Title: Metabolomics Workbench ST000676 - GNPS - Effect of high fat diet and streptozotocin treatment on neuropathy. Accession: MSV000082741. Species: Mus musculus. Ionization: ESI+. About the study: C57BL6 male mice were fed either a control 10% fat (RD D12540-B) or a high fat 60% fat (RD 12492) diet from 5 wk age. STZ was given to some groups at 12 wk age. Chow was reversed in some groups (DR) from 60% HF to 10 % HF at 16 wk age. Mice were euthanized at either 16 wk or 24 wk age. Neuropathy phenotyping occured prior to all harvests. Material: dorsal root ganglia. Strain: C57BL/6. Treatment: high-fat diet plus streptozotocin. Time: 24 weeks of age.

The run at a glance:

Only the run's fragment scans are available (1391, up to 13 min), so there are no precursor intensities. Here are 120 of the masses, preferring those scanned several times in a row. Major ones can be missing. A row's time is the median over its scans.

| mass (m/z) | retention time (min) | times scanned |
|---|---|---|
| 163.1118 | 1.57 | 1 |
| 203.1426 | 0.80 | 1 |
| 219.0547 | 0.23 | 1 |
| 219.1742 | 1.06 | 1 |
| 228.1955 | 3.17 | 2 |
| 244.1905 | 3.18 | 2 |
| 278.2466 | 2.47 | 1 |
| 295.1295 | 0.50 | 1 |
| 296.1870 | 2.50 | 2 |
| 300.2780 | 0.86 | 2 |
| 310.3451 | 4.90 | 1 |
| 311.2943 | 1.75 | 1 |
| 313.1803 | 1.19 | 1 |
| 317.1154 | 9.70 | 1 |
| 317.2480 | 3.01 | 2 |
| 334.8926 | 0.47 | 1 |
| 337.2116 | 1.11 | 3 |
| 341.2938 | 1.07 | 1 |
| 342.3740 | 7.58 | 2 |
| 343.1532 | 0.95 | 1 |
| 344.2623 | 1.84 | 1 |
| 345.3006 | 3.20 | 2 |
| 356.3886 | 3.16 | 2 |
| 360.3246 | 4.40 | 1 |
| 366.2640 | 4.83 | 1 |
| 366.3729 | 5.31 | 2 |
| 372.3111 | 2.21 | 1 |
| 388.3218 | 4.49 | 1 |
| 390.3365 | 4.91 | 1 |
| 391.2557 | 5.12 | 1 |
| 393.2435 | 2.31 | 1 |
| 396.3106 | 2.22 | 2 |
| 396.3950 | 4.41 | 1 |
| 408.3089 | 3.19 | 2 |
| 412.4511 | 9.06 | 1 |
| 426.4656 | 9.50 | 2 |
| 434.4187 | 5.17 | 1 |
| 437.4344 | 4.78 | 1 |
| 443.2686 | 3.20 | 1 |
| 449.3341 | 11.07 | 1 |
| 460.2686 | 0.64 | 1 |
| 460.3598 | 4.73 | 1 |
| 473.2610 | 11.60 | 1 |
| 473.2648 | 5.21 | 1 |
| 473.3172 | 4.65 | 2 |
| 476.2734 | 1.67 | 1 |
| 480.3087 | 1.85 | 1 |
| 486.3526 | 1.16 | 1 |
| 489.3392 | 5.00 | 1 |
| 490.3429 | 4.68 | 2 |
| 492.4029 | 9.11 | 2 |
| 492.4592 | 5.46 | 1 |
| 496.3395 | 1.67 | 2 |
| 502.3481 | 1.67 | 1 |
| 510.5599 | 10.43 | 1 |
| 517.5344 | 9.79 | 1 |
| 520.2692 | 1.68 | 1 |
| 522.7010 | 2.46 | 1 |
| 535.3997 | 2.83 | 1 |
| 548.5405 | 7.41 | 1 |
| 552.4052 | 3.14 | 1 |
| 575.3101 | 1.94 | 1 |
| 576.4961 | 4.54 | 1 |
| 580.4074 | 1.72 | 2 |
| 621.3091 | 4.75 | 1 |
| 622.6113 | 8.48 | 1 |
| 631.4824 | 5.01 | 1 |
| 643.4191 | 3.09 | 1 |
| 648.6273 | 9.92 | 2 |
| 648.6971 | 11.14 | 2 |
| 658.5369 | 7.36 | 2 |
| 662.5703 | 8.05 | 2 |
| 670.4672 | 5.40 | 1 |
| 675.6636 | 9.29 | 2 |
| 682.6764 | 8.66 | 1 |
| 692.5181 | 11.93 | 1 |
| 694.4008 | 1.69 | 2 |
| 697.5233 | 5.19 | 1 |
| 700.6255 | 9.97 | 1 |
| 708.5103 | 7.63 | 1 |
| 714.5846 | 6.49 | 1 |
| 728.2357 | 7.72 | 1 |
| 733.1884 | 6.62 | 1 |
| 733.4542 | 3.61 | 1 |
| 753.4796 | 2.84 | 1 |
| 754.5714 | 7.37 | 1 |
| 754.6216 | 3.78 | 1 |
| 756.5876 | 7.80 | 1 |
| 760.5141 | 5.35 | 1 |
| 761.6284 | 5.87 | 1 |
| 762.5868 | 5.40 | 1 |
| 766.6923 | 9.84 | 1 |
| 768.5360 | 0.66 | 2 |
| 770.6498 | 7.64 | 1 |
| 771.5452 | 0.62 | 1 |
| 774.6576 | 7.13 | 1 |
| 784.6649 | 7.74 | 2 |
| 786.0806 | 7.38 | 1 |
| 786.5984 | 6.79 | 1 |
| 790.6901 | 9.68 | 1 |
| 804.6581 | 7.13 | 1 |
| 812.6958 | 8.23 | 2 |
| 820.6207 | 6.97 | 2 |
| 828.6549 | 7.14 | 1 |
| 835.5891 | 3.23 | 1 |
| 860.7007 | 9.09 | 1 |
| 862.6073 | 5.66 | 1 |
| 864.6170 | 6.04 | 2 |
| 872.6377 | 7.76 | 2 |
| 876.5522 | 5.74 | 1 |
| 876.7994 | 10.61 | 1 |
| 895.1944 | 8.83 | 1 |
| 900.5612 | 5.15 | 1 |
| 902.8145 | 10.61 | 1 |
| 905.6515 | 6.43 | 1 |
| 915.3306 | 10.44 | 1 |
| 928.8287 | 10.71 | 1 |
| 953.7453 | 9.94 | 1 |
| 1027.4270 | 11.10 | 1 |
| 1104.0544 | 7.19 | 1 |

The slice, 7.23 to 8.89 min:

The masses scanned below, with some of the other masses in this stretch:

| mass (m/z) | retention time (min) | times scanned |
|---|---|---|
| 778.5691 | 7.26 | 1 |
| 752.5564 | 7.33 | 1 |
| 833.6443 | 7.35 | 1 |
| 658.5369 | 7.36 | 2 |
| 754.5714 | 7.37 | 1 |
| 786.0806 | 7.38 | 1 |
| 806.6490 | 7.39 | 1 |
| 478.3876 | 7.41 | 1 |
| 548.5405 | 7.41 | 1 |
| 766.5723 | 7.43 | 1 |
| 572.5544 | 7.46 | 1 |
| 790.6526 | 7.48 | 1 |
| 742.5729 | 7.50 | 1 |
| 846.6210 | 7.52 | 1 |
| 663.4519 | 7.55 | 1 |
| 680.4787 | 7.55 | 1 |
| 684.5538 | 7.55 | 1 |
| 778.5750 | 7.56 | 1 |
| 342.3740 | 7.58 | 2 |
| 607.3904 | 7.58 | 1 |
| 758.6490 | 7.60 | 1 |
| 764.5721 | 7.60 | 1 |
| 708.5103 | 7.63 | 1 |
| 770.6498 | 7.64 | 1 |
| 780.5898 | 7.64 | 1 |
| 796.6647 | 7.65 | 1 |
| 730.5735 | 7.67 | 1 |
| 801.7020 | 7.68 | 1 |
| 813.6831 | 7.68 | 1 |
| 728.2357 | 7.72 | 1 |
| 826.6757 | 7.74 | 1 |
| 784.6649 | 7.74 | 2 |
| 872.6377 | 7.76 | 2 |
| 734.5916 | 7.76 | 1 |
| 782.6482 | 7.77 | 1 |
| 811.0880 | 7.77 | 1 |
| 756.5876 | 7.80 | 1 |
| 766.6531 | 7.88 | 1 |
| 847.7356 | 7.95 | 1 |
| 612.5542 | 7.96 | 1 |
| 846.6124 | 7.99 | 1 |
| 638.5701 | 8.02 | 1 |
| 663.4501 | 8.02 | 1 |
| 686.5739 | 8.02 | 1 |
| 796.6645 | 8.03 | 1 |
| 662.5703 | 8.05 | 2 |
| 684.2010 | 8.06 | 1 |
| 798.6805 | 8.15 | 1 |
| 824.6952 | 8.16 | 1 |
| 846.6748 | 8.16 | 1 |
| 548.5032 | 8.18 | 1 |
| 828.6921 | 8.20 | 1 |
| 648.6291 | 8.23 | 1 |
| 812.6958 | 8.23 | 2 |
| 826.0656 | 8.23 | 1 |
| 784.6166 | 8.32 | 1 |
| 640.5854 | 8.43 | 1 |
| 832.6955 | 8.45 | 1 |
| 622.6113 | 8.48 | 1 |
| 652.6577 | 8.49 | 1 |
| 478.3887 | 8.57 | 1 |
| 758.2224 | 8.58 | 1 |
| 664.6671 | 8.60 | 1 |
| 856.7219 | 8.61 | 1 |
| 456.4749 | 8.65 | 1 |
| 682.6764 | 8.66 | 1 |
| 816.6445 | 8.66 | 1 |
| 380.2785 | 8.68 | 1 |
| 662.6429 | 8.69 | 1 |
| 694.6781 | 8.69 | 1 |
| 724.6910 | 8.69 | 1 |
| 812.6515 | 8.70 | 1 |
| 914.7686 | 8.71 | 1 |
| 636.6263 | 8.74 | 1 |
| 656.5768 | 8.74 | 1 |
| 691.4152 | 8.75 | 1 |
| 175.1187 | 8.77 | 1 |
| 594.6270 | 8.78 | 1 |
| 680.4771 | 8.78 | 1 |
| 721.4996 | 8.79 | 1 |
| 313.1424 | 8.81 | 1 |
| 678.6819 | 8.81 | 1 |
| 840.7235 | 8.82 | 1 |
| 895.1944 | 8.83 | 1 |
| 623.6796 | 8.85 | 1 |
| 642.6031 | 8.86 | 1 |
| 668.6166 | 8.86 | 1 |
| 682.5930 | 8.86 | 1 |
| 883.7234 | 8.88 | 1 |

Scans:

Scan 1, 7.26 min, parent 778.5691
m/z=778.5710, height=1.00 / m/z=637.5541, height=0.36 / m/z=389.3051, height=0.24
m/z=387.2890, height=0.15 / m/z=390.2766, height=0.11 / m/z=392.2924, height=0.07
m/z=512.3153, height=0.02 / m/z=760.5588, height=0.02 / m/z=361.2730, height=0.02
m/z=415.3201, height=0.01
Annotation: Ion formula C45H81NO7P+; adduct and structure open. Confidence 0.99.
Fragment ions:
  m/z 361.2730 C23H37O3+
  m/z 387.2890 C25H39O3+
  m/z 389.3051 C25H41O3+
  m/z 390.2766 C20H41NO4P+
  m/z 512.3153 C27H47NO6P+
  m/z 778.5710 C45H81NO7P+ precursor

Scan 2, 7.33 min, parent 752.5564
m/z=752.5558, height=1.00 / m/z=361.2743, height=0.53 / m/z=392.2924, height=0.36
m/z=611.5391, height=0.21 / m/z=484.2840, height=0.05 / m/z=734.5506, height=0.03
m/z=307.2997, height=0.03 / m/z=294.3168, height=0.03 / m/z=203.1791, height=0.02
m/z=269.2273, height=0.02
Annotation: [M+H]+ of PE O-38:5, C43H78NO7P. Confidence 0.99.
Fragment ions:
  m/z 203.1791 C15H23+
  m/z 294.3168 C20H40N+
  m/z 307.2997 C21H39O+
  m/z 361.2743 C23H37O3+
  m/z 484.2840 C25H43NO6P+
  m/z 611.5391 C41H71O3+ (loss of C2H8NO4P)
  m/z 734.5506 C43H77NO6P+ (loss of H2O)
  m/z 752.5558 C43H79NO7P+ precursor

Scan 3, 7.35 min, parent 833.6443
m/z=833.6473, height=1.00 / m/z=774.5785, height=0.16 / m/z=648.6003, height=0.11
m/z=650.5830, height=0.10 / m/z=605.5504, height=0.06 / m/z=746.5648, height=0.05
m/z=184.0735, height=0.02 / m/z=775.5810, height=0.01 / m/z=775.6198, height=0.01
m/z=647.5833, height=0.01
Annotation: Ion C47H91N2NaO6P+, likely [M+Na]+ of C47H91N2O6P; structure open. Confidence 0.86.
Fragment ions:
  m/z 746.5648 C43H80NaO6P+•
  m/z 774.5785 C44H82NNaO6P+ (loss of C3H9N)
  m/z 833.6473 C47H91N2NaO6P+ precursor

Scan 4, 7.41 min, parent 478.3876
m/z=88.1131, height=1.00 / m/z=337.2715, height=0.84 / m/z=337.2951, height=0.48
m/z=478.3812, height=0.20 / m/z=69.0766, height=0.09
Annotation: Tentative composition C29H52NO4+. Confidence 0.70. Likely class: Steroids and steroid derivatives.
Fragment ions:
  m/z 88.1131 C5H14N+
  m/z 337.2715 C21H37O3+ (loss of C8H15NO)

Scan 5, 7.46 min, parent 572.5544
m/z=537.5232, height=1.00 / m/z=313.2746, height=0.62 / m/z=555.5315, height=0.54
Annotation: Tentative composition C35H74NO4+.
Fragment ions:
  m/z 313.2746 C19H37O3+
  m/z 537.5232 C35H69O3+ (loss of H2O + NH3)
  m/z 555.5315 C35H71O4+ (loss of NH3)

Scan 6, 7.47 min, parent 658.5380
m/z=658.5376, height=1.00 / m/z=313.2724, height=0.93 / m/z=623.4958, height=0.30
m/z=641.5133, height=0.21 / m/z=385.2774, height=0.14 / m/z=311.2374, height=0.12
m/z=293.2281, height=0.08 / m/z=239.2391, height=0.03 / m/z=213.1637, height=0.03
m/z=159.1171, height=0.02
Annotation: Ion formula C41H72NO5+; adduct and structure open. Confidence 1.00. Likely class: Glycerolipids.
Fragment ions:
  m/z 293.2281 C22H29+
  m/z 311.2374 C22H31O+
  m/z 313.2724 C19H37O3+
  m/z 641.5133 C41H69O5+ (loss of NH3)
  m/z 658.5376 C41H72NO5+ precursor

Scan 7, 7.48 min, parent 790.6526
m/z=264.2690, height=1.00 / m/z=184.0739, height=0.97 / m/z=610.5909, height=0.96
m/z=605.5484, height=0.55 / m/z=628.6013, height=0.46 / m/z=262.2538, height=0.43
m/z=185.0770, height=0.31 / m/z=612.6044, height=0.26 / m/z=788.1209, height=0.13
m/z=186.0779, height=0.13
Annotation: Losses from the precursor: C6H10O5 to 628.6013, C6H12O6 to 610.5909. Formula: undetermined. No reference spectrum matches.

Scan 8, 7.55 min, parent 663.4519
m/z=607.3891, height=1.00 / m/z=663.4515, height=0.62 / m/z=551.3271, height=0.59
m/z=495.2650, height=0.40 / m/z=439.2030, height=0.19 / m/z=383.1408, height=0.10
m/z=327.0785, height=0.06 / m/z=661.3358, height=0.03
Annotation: [M+H]+ of C42H63O4P. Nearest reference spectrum Tris(2,4-di-tert-butylphenyl)phosphate, CC(C)(C)c1ccc(OP(=O)(Oc2ccc(C(C)(C)C)cc2C(C)(C)C)Oc2ccc(C(C)(C)C)cc2C(C)(C)C)c(C(C)(C)C)c1; the fit is partial, so an isomer is as likely. (Organic acids and derivatives / Organic phosphoric acids and derivatives).
Fragment ions:
  m/z 383.1408 C22H24O4P+
  m/z 439.2030 C26H32O4P+
  m/z 495.2650 C30H40O4P+ (loss of C12H24)
  m/z 551.3271 C34H48O4P+ (loss of C8H16)
  m/z 607.3891 C38H56O4P+ (loss of C4H8)
  m/z 663.4515 C42H64O4P+ precursor

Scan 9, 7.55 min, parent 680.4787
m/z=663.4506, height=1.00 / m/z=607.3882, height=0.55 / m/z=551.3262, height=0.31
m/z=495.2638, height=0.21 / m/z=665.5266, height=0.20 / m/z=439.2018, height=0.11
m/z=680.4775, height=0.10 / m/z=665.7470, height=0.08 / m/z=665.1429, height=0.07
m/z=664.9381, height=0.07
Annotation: Elutes with scan 8, and together they fit one molecule, C42H63O4P, as [M+H]+ there and [M+NH4]+ here. [M+NH4]+ of C42H63O4P; best candidate, uncertain: Tris(2,4-di-tert-butylphenyl)phosphate, CC(C)(C)c1ccc(OP(=O)(Oc2ccc(C(C)(C)C)cc2C(C)(C)C)Oc2ccc(C(C)(C)C)cc2C(C)(C)C)c(C(C)(C)C)c1. Confidence 0.59. Likely class: Organic phosphoric acids and derivatives.
Ranked candidates for C42H63O4P [M+NH4]+:
  Tris(2,4-di-tert-butylphenyl)phosphate, CC(C)(C)c1ccc(OP(=O)(Oc2ccc(C(C)(C)C)cc2C(C)(C)C)Oc2ccc(C(C)(C)C)cc2C(C)(C)C)c(C(C)(C)C)c1, p=0.59
  tris(3,5-ditert-butylphenyl) phosphate, CC(C)(C)c1cc(OP(=O)(Oc2cc(C(C)(C)C)cc(C(C)(C)C)c2)Oc2cc(C(C)(C)C)cc(C(C)(C)C)c2)cc(C(C)(C)C)c1, p=0.04
  not listed, p=0.37
Fragment ions:
  m/z 439.2018 C26H32O4P+
  m/z 495.2638 C30H40O4P+ (loss of C12H27N)
  m/z 551.3262 C34H48O4P+ (loss of C8H19N)
  m/z 607.3882 C38H56O4P+ (loss of C4H11N)
  m/z 663.4506 C42H64O4P+ (loss of NH3)
  m/z 680.4775 C42H67NO4P+ precursor

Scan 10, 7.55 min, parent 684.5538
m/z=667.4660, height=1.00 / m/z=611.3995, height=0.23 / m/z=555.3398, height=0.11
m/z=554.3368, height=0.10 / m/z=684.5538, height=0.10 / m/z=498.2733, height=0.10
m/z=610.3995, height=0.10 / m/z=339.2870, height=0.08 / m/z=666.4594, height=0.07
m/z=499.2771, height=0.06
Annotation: Tentative composition C43H74NO5+. Some main peaks are unassigned, so the spectrum may be mixed.

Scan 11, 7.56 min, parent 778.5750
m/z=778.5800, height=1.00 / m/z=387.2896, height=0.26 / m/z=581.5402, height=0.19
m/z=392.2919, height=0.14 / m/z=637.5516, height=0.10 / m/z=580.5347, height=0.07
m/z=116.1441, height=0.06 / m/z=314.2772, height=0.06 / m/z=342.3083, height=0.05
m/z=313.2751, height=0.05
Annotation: Ion C45H81NO7P+, likely [M+H]+ of C45H80NO7P; structure open. Confidence 0.98. Likely class: Glycerophospholipids.
Fragment ions:
  m/z 116.1441 C7H18N+
  m/z 313.2751 C19H37O3+
  m/z 387.2896 C25H39O3+
  m/z 392.2919 C20H43NO4P+
  m/z 778.5800 C45H81NO7P+ precursor

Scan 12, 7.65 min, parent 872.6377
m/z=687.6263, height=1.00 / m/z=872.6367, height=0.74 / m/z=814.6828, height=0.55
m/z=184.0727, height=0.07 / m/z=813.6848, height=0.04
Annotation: PS 42:2, C48H90NO10P, [M+H]+; phosphatidylserine by its class-specific fragments. Sum composition; the individual chains are not resolved.
Fragment ions:
  m/z 687.6263 C45H83O4+ (loss of C3H8NO6P)
  m/z 872.6367 C48H91NO10P+ precursor

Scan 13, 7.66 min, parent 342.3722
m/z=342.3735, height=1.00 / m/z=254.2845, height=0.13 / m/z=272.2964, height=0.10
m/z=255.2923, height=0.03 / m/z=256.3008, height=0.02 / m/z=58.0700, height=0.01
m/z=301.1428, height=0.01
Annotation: Ion formula C22H48NO+; adduct and structure open. Confidence 0.98.
Fragment ions:
  m/z 254.2845 C17H36N+ (loss of C5H12O)
  m/z 256.3008 C17H38N+ (loss of C5H10O)
  m/z 272.2964 C17H38NO+ (loss of C5H10)
  m/z 342.3735 C22H48NO+ precursor

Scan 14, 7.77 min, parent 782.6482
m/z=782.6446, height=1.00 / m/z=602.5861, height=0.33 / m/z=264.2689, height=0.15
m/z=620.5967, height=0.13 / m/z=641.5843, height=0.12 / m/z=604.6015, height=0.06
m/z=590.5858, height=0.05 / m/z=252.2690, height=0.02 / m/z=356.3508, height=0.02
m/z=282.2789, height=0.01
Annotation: The fragments point to hexosylceramide: HexCer 18:1;O2/22:1, C46H87NO8, [M+H]+.
Fragment ions:
  m/z 252.2690 C17H34N+
  m/z 264.2689 C18H34N+
  m/z 356.3508 C22H46NO2+
  m/z 590.5858 C39H76NO2+ (loss of C7H12O6)
  m/z 602.5861 C40H76NO2+ (loss of C6H12O6)
  m/z 604.6015 C40H78NO2+ (loss of C6H10O6)
  m/z 620.5967 C40H78NO3+ (loss of C6H10O5)
  m/z 641.5843 C43H77O3+
  m/z 782.6446 C46H88NO8+ precursor

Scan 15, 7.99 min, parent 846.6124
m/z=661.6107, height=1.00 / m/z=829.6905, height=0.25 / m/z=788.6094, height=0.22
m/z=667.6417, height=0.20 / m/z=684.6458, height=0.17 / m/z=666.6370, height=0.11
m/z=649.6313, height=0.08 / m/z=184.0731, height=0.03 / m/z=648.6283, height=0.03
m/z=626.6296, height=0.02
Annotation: Ion C46H89NO10P+, likely [M+H]+ of C46H88NO10P; structure open. Confidence 0.98. Likely class: Glycerophospholipids.
Fragment ions:
  m/z 661.6107 C43H81O4+ (loss of C3H8NO6P)
  m/z 666.6370 C42H84NO4+ (loss of C4H5O6P)

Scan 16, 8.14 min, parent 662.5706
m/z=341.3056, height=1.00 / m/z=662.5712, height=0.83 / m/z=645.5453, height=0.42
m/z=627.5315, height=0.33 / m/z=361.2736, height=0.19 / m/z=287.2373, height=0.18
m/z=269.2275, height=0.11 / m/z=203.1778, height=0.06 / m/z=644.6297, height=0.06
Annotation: Fragments are those of a diacylglycerol. Mass fits DG 18:0_20:4, C41H72O5, as [M+NH4]+. Double-bond positions are not determined.
Fragment ions:
  m/z 269.2275 C20H29+
  m/z 287.2373 C20H31O+
  m/z 341.3056 C21H41O3+
  m/z 361.2736 C23H37O3+
  m/z 627.5315 C41H71O4+ (loss of H2O + NH3)
  m/z 645.5453 C41H73O5+ (loss of NH3)
  m/z 662.5712 C41H76NO5+ precursor

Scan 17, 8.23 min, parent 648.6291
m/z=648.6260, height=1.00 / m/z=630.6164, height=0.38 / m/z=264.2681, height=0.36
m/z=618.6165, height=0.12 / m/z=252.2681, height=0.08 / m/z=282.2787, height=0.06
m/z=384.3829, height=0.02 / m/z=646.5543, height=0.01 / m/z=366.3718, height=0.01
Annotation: [M+H]+ of Cer 18:1;O2/24:1, C42H81NO3 (rule-based lipid annotation). Double-bond positions are not determined.
Fragment ions:
  m/z 252.2681 C17H34N+
  m/z 264.2681 C18H34N+
  m/z 282.2787 C18H36NO+
  m/z 384.3829 C24H50NO2+
  m/z 618.6165 C41H80NO2+ (loss of CH2O)
  m/z 630.6164 C42H80NO2+ (loss of H2O)
  m/z 648.6260 C42H82NO3+ precursor

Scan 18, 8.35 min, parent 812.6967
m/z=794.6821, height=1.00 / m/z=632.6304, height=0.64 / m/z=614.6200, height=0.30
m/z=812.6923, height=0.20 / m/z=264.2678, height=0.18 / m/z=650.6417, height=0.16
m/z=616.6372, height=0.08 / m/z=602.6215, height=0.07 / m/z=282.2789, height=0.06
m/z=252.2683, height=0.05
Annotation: Ion formula C48H94NO8+; adduct and structure open. Confidence 1.00. Likely class: Sphingolipids.
Fragment ions:
  m/z 252.2683 C17H34N+
  m/z 264.2678 C18H34N+
  m/z 282.2789 C18H36NO+
  m/z 602.6215 C41H80NO+
  m/z 614.6200 C42H80NO+ (loss of C6H14O7)
  m/z 616.6372 C42H82NO+ (loss of C6H12O7)
  m/z 632.6304 C42H82NO2+ (loss of C6H12O6)
  m/z 650.6417 C42H84NO3+ (loss of C6H10O5)
  m/z 794.6821 C48H92NO7+ (loss of H2O)
  m/z 812.6923 C48H94NO8+ precursor

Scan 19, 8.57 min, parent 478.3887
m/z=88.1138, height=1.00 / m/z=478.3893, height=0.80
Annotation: Tentative composition C29H52NO4+. A better scan would help confirm this.

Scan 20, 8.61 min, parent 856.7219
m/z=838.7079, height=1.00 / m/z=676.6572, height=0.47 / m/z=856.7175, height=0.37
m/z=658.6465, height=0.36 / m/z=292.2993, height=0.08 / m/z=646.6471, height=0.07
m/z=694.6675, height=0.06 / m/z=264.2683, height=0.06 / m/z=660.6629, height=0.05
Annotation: Tentatively the lipid HexCer 44:1;O3 (C50H97NO9, [M+H]+). Confidence 0.50.
Fragment ions:
  m/z 264.2683 C18H34N+
  m/z 292.2993 C20H38N+
  m/z 646.6471 C43H84NO2+
  m/z 658.6465 C44H84NO2+ (loss of C6H14O7)
  m/z 660.6629 C44H86NO2+ (loss of C6H12O7)
  m/z 676.6572 C44H86NO3+ (loss of C6H12O6)
  m/z 694.6675 C44H88NO4+ (loss of C6H10O5)
  m/z 838.7079 C50H96NO8+ (loss of H2O)
  m/z 856.7175 C50H98NO9+ precursor

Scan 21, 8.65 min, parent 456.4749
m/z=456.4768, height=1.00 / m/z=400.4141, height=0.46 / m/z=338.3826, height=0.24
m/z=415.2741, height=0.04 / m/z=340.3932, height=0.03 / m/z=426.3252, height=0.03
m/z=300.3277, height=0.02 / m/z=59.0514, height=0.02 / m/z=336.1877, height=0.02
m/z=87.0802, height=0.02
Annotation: Ion formula C29H62NO2+; adduct and structure open. A better scan would help confirm this. Confidence 0.93.
Fragment ions:
  m/z 300.3277 C19H42NO+ (loss of C10H20O)
  m/z 340.3932 C23H50N+ (loss of C6H12O2)
  m/z 400.4141 C25H54NO2+ (loss of C4H8)
  m/z 456.4768 C29H62NO2+ precursor

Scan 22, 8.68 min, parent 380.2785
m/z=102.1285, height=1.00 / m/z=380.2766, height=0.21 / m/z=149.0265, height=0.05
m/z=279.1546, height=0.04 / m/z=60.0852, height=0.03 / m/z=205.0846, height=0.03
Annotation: Low-mass fragments fit 102.1285 C6H16N+. Tentative formulas, best first: C22H38NO4+, score 0.60. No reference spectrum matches.

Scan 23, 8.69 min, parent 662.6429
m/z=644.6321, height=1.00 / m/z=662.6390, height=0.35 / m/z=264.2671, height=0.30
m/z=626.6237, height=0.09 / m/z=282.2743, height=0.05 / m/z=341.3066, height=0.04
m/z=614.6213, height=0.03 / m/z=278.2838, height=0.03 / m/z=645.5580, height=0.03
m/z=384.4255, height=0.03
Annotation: Tentatively the lipid Cer 43:2;O2 (C43H83NO3, [M+H]+). Confidence 0.56.
Fragment ions:
  m/z 264.2671 C18H34N+
  m/z 626.6237 C43H80NO+ (loss of 2 H2O)
  m/z 644.6321 C43H82NO2+ (loss of H2O)
  m/z 662.6390 C43H84NO3+ precursor

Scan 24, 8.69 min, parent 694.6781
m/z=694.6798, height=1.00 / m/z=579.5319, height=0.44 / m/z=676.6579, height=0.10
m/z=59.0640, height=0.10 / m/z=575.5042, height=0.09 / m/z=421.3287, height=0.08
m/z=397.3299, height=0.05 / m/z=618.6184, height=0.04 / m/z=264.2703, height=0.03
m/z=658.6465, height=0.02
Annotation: Likely inorganic or metal-containing ion. A better scan would help confirm this. Confidence 0.78.

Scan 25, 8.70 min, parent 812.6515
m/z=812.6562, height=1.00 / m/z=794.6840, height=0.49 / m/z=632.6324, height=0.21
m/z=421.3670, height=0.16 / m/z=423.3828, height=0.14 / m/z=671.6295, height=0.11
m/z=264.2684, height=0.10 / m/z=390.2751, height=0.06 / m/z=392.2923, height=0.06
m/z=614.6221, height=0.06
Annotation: Ion formula C47H91NO7P+; adduct and structure open. Confidence 0.93. Likely class: Glycerophospholipids.
Fragment ions:
  m/z 264.2684 C18H34N+
  m/z 390.2751 C20H41NO4P+
  m/z 421.3670 C27H49O3+
  m/z 423.3828 C27H51O3+
  m/z 614.6221 C42H80NO+ (loss of C5H11O6P)
  m/z 632.6324 C42H82NO2+ (loss of C5H9O5P)
  m/z 812.6562 C47H91NO7P+ precursor

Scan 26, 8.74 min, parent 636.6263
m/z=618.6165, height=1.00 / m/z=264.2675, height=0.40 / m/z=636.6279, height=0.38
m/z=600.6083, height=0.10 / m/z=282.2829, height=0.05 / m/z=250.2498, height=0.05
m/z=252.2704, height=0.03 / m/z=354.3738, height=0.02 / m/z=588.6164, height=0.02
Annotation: Tentatively the lipid Cer 41:1;O2 (C41H81NO3, [M+H]+). Confidence 0.55.
Fragment ions:
  m/z 264.2675 C18H34N+
  m/z 600.6083 C41H78NO+ (loss of 2 H2O)
  m/z 618.6165 C41H80NO2+ (loss of H2O)
  m/z 636.6279 C41H82NO3+ precursor

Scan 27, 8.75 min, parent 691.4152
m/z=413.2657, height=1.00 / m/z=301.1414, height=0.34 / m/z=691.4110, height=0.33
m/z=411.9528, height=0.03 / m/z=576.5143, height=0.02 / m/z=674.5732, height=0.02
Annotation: Tentative composition C40H60NaO8+. Confidence 0.59.
Fragment ions:
  m/z 301.1414 C16H22NaO4+
  m/z 413.2657 C24H38NaO4+
  m/z 691.4110 C40H60NaO8+ precursor

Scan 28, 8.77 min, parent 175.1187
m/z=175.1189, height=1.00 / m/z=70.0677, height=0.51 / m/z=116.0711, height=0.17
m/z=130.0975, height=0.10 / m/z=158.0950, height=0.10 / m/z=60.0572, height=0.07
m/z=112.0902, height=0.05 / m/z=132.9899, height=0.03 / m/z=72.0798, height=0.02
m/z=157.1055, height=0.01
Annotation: Neutral formula C6H14N4O2 ([M+H]+); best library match Arginine, SMILES N=C(N)NCCCC(N)C(=O)O. No standard was run, so an isomer is possible. (Carboxylic acids and derivatives).
Fragment ions:
  m/z 72.0798 C4H10N+ (loss of C2H5N3O2)
  m/z 116.0711 C5H10NO2+ (*CCCC(N)C(=O)O)
  m/z 130.0975 C5H12N3O+ (loss of CH3NO)
  m/z 175.1189 C6H15N4O2+ precursor

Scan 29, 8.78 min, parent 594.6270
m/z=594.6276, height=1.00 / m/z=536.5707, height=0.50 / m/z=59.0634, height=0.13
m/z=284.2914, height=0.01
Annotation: Likely inorganic or metal-containing ion. Confidence 0.80.

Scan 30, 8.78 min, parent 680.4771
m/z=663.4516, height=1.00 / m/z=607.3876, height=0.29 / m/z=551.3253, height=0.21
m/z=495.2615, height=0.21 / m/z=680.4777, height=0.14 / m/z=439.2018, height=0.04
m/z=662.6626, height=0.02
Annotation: [M+NH4]+ of C42H63O4P; best candidate, uncertain: Tris(2,4-di-tert-butylphenyl)phosphate, CC(C)(C)c1ccc(OP(=O)(Oc2ccc(C(C)(C)C)cc2C(C)(C)C)Oc2ccc(C(C)(C)C)cc2C(C)(C)C)c(C(C)(C)C)c1. Confidence 0.61.
Ranked candidates for C42H63O4P [M+NH4]+:
  Tris(2,4-di-tert-butylphenyl)phosphate, CC(C)(C)c1ccc(OP(=O)(Oc2ccc(C(C)(C)C)cc2C(C)(C)C)Oc2ccc(C(C)(C)C)cc2C(C)(C)C)c(C(C)(C)C)c1, p=0.61
  tris(3,5-ditert-butylphenyl) phosphate, CC(C)(C)c1cc(OP(=O)(Oc2cc(C(C)(C)C)cc(C(C)(C)C)c2)Oc2cc(C(C)(C)C)cc(C(C)(C)C)c2)cc(C(C)(C)C)c1, p=0.04
  not listed, p=0.35
Fragment ions:
  m/z 551.3253 C34H48O4P+ (loss of C8H19N)
  m/z 607.3876 C38H56O4P+ (loss of C4H11N)
  m/z 663.4516 C42H64O4P+ (loss of NH3)
  m/z 680.4777 C42H67NO4P+ precursor

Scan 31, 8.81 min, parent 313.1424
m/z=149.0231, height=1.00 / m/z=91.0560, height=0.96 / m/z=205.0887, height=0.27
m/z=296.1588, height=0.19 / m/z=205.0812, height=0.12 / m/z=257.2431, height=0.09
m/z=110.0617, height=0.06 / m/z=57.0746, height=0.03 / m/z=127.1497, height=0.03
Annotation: Ion formula C19H21O4+; adduct and structure open. A better scan would help confirm this.

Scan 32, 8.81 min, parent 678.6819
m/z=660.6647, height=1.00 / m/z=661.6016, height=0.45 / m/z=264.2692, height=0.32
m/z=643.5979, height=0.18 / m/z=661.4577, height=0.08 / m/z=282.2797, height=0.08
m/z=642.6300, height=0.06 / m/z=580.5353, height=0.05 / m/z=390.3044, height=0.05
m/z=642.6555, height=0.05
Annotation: Likely inorganic or metal-containing ion. A better scan would help confirm this. Confidence 0.66.

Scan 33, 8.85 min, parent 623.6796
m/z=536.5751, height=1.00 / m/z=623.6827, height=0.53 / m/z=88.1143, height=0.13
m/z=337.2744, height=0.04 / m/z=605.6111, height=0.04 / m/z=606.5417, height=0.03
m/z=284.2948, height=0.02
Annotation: Tentative formulas, best first: C41H87N2O+, score 0.26. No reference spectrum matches.

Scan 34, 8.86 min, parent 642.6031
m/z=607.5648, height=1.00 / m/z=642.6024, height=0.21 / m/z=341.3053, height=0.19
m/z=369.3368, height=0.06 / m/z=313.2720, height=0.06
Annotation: Tentative composition C39H80NO5+.
Fragment ions:
  m/z 313.2720 C19H37O3+
  m/z 341.3053 C21H41O3+
  m/z 369.3368 C23H45O3+
  m/z 607.5648 C39H75O4+ (loss of H2O + NH3)
  m/z 642.6024 C39H80NO5+ precursor

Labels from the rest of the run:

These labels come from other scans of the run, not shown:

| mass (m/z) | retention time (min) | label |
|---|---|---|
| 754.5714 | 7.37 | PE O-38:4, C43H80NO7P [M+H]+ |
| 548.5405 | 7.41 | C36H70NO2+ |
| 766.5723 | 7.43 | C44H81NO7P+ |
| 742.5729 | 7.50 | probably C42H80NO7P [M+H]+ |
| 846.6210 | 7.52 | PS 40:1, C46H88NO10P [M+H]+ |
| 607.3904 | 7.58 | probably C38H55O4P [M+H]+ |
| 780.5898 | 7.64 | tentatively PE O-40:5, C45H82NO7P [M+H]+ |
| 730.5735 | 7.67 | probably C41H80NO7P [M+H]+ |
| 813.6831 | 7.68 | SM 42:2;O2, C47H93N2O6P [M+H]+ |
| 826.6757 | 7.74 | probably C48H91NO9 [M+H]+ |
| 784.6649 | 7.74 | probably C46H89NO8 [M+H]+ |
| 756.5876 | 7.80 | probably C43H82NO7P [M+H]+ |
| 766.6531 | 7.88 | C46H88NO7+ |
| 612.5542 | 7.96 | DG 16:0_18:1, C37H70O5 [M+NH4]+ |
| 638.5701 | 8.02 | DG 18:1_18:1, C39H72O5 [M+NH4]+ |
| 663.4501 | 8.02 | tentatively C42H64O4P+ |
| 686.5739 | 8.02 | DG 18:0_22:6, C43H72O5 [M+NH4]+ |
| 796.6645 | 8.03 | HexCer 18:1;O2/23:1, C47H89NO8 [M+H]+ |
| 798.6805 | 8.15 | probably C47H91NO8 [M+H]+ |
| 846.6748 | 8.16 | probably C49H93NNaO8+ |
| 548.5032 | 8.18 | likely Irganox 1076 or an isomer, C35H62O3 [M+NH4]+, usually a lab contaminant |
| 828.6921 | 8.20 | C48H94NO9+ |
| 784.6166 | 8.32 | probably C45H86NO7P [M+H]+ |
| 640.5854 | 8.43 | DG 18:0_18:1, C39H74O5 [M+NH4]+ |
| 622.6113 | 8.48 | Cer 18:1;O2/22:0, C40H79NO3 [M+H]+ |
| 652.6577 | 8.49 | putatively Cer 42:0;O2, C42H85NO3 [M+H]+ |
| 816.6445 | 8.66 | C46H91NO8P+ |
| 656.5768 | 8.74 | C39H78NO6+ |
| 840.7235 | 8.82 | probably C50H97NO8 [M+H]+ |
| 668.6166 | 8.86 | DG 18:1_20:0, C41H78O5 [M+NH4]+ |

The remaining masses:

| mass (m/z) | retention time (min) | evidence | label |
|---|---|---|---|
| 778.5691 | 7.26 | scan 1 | C45H81NO7P+ |
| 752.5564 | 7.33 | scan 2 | PE O-38:5, C43H78NO7P [M+H]+ |
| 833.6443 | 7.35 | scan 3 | probably C47H91N2O6P [M+Na]+ |
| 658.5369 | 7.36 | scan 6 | C41H72NO5+ |
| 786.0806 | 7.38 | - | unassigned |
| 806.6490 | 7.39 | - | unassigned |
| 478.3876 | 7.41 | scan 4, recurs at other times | tentatively C29H52NO4+ (perhaps background, or a peak's tail) |
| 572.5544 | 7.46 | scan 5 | tentatively C35H74NO4+ |
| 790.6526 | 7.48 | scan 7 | unassigned |
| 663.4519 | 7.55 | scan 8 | tentatively Tris(2,4-di-tert-butylphenyl)phosphate or an isomer, C42H63O4P [M+H]+, usually a lab contaminant |
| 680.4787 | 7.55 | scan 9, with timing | probably [M+NH4]+ of the molecule that gives 663.4519 (tentatively Tris(2,4-di-tert-butylphenyl)phosphate or an isomer), usually a lab contaminant |
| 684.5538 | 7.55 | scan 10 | tentatively C43H74NO5+ (the spectrum may be mixed) |
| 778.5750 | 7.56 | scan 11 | probably C45H80NO7P [M+H]+ |
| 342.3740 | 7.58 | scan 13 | C22H48NO+ |
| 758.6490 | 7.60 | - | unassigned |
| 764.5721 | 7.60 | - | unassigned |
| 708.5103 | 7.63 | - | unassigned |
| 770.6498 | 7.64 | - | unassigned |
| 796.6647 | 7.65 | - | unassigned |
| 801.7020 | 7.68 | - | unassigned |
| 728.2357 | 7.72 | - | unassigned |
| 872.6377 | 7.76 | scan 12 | PS 42:2, C48H90NO10P [M+H]+ |
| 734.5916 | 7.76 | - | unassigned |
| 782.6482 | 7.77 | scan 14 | HexCer 18:1;O2/22:1, C46H87NO8 [M+H]+ |
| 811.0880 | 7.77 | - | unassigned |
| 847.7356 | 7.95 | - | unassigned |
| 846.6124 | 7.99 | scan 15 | probably C46H88NO10P [M+H]+ |
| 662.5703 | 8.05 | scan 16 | DG 18:0_20:4, C41H72O5 [M+NH4]+ |
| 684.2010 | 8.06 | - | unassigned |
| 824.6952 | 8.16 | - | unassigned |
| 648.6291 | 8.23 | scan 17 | Cer 18:1;O2/24:1, C42H81NO3 [M+H]+ |
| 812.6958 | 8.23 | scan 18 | C48H94NO8+ |
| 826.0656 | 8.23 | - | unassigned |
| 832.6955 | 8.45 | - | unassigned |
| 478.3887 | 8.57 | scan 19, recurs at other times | tentatively C29H52NO4+ (perhaps background, or a peak's tail) |
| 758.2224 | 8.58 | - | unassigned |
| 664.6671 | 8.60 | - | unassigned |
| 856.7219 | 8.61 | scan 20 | tentatively HexCer 44:1;O3, C50H97NO9 [M+H]+ |
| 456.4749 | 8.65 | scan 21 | probably C29H62NO2+ |
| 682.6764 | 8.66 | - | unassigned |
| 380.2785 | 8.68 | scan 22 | unassigned |
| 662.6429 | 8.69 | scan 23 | tentatively Cer 43:2;O2, C43H83NO3 [M+H]+ |
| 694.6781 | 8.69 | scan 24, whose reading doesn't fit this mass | unassigned |
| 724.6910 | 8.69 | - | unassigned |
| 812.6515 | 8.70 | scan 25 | C47H91NO7P+ |
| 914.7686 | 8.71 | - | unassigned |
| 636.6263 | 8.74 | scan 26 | tentatively Cer 41:1;O2, C41H81NO3 [M+H]+ |
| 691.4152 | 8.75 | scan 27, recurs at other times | tentatively C40H60NaO8+ (perhaps background, or a peak's tail) |
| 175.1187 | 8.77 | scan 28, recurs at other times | putatively Arginine, C6H14N4O2 [M+H]+ (perhaps background, or a peak's tail) |
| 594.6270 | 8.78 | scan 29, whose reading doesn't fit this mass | unassigned |
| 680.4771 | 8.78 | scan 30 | tentatively Tris(2,4-di-tert-butylphenyl)phosphate, C42H63O4P [M+NH4]+, usually a lab contaminant |
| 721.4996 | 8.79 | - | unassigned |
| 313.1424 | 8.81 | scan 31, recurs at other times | probably C19H21O4+ (perhaps background, or a peak's tail) |
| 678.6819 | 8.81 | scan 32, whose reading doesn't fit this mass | unassigned |
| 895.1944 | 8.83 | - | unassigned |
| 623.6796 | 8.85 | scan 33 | unassigned |
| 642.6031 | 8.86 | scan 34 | tentatively C39H80NO5+ |
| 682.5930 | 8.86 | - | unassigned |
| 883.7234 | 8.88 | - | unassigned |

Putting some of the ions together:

- At 7.55 min, 2 masses probably come from one molecule, tentatively Tris(2,4-di-tert-butylphenyl)phosphate or an isomer (C42H63O4P), usually a lab contaminant: 663.4519 [M+H]+ and 680.4787 [M+NH4]+.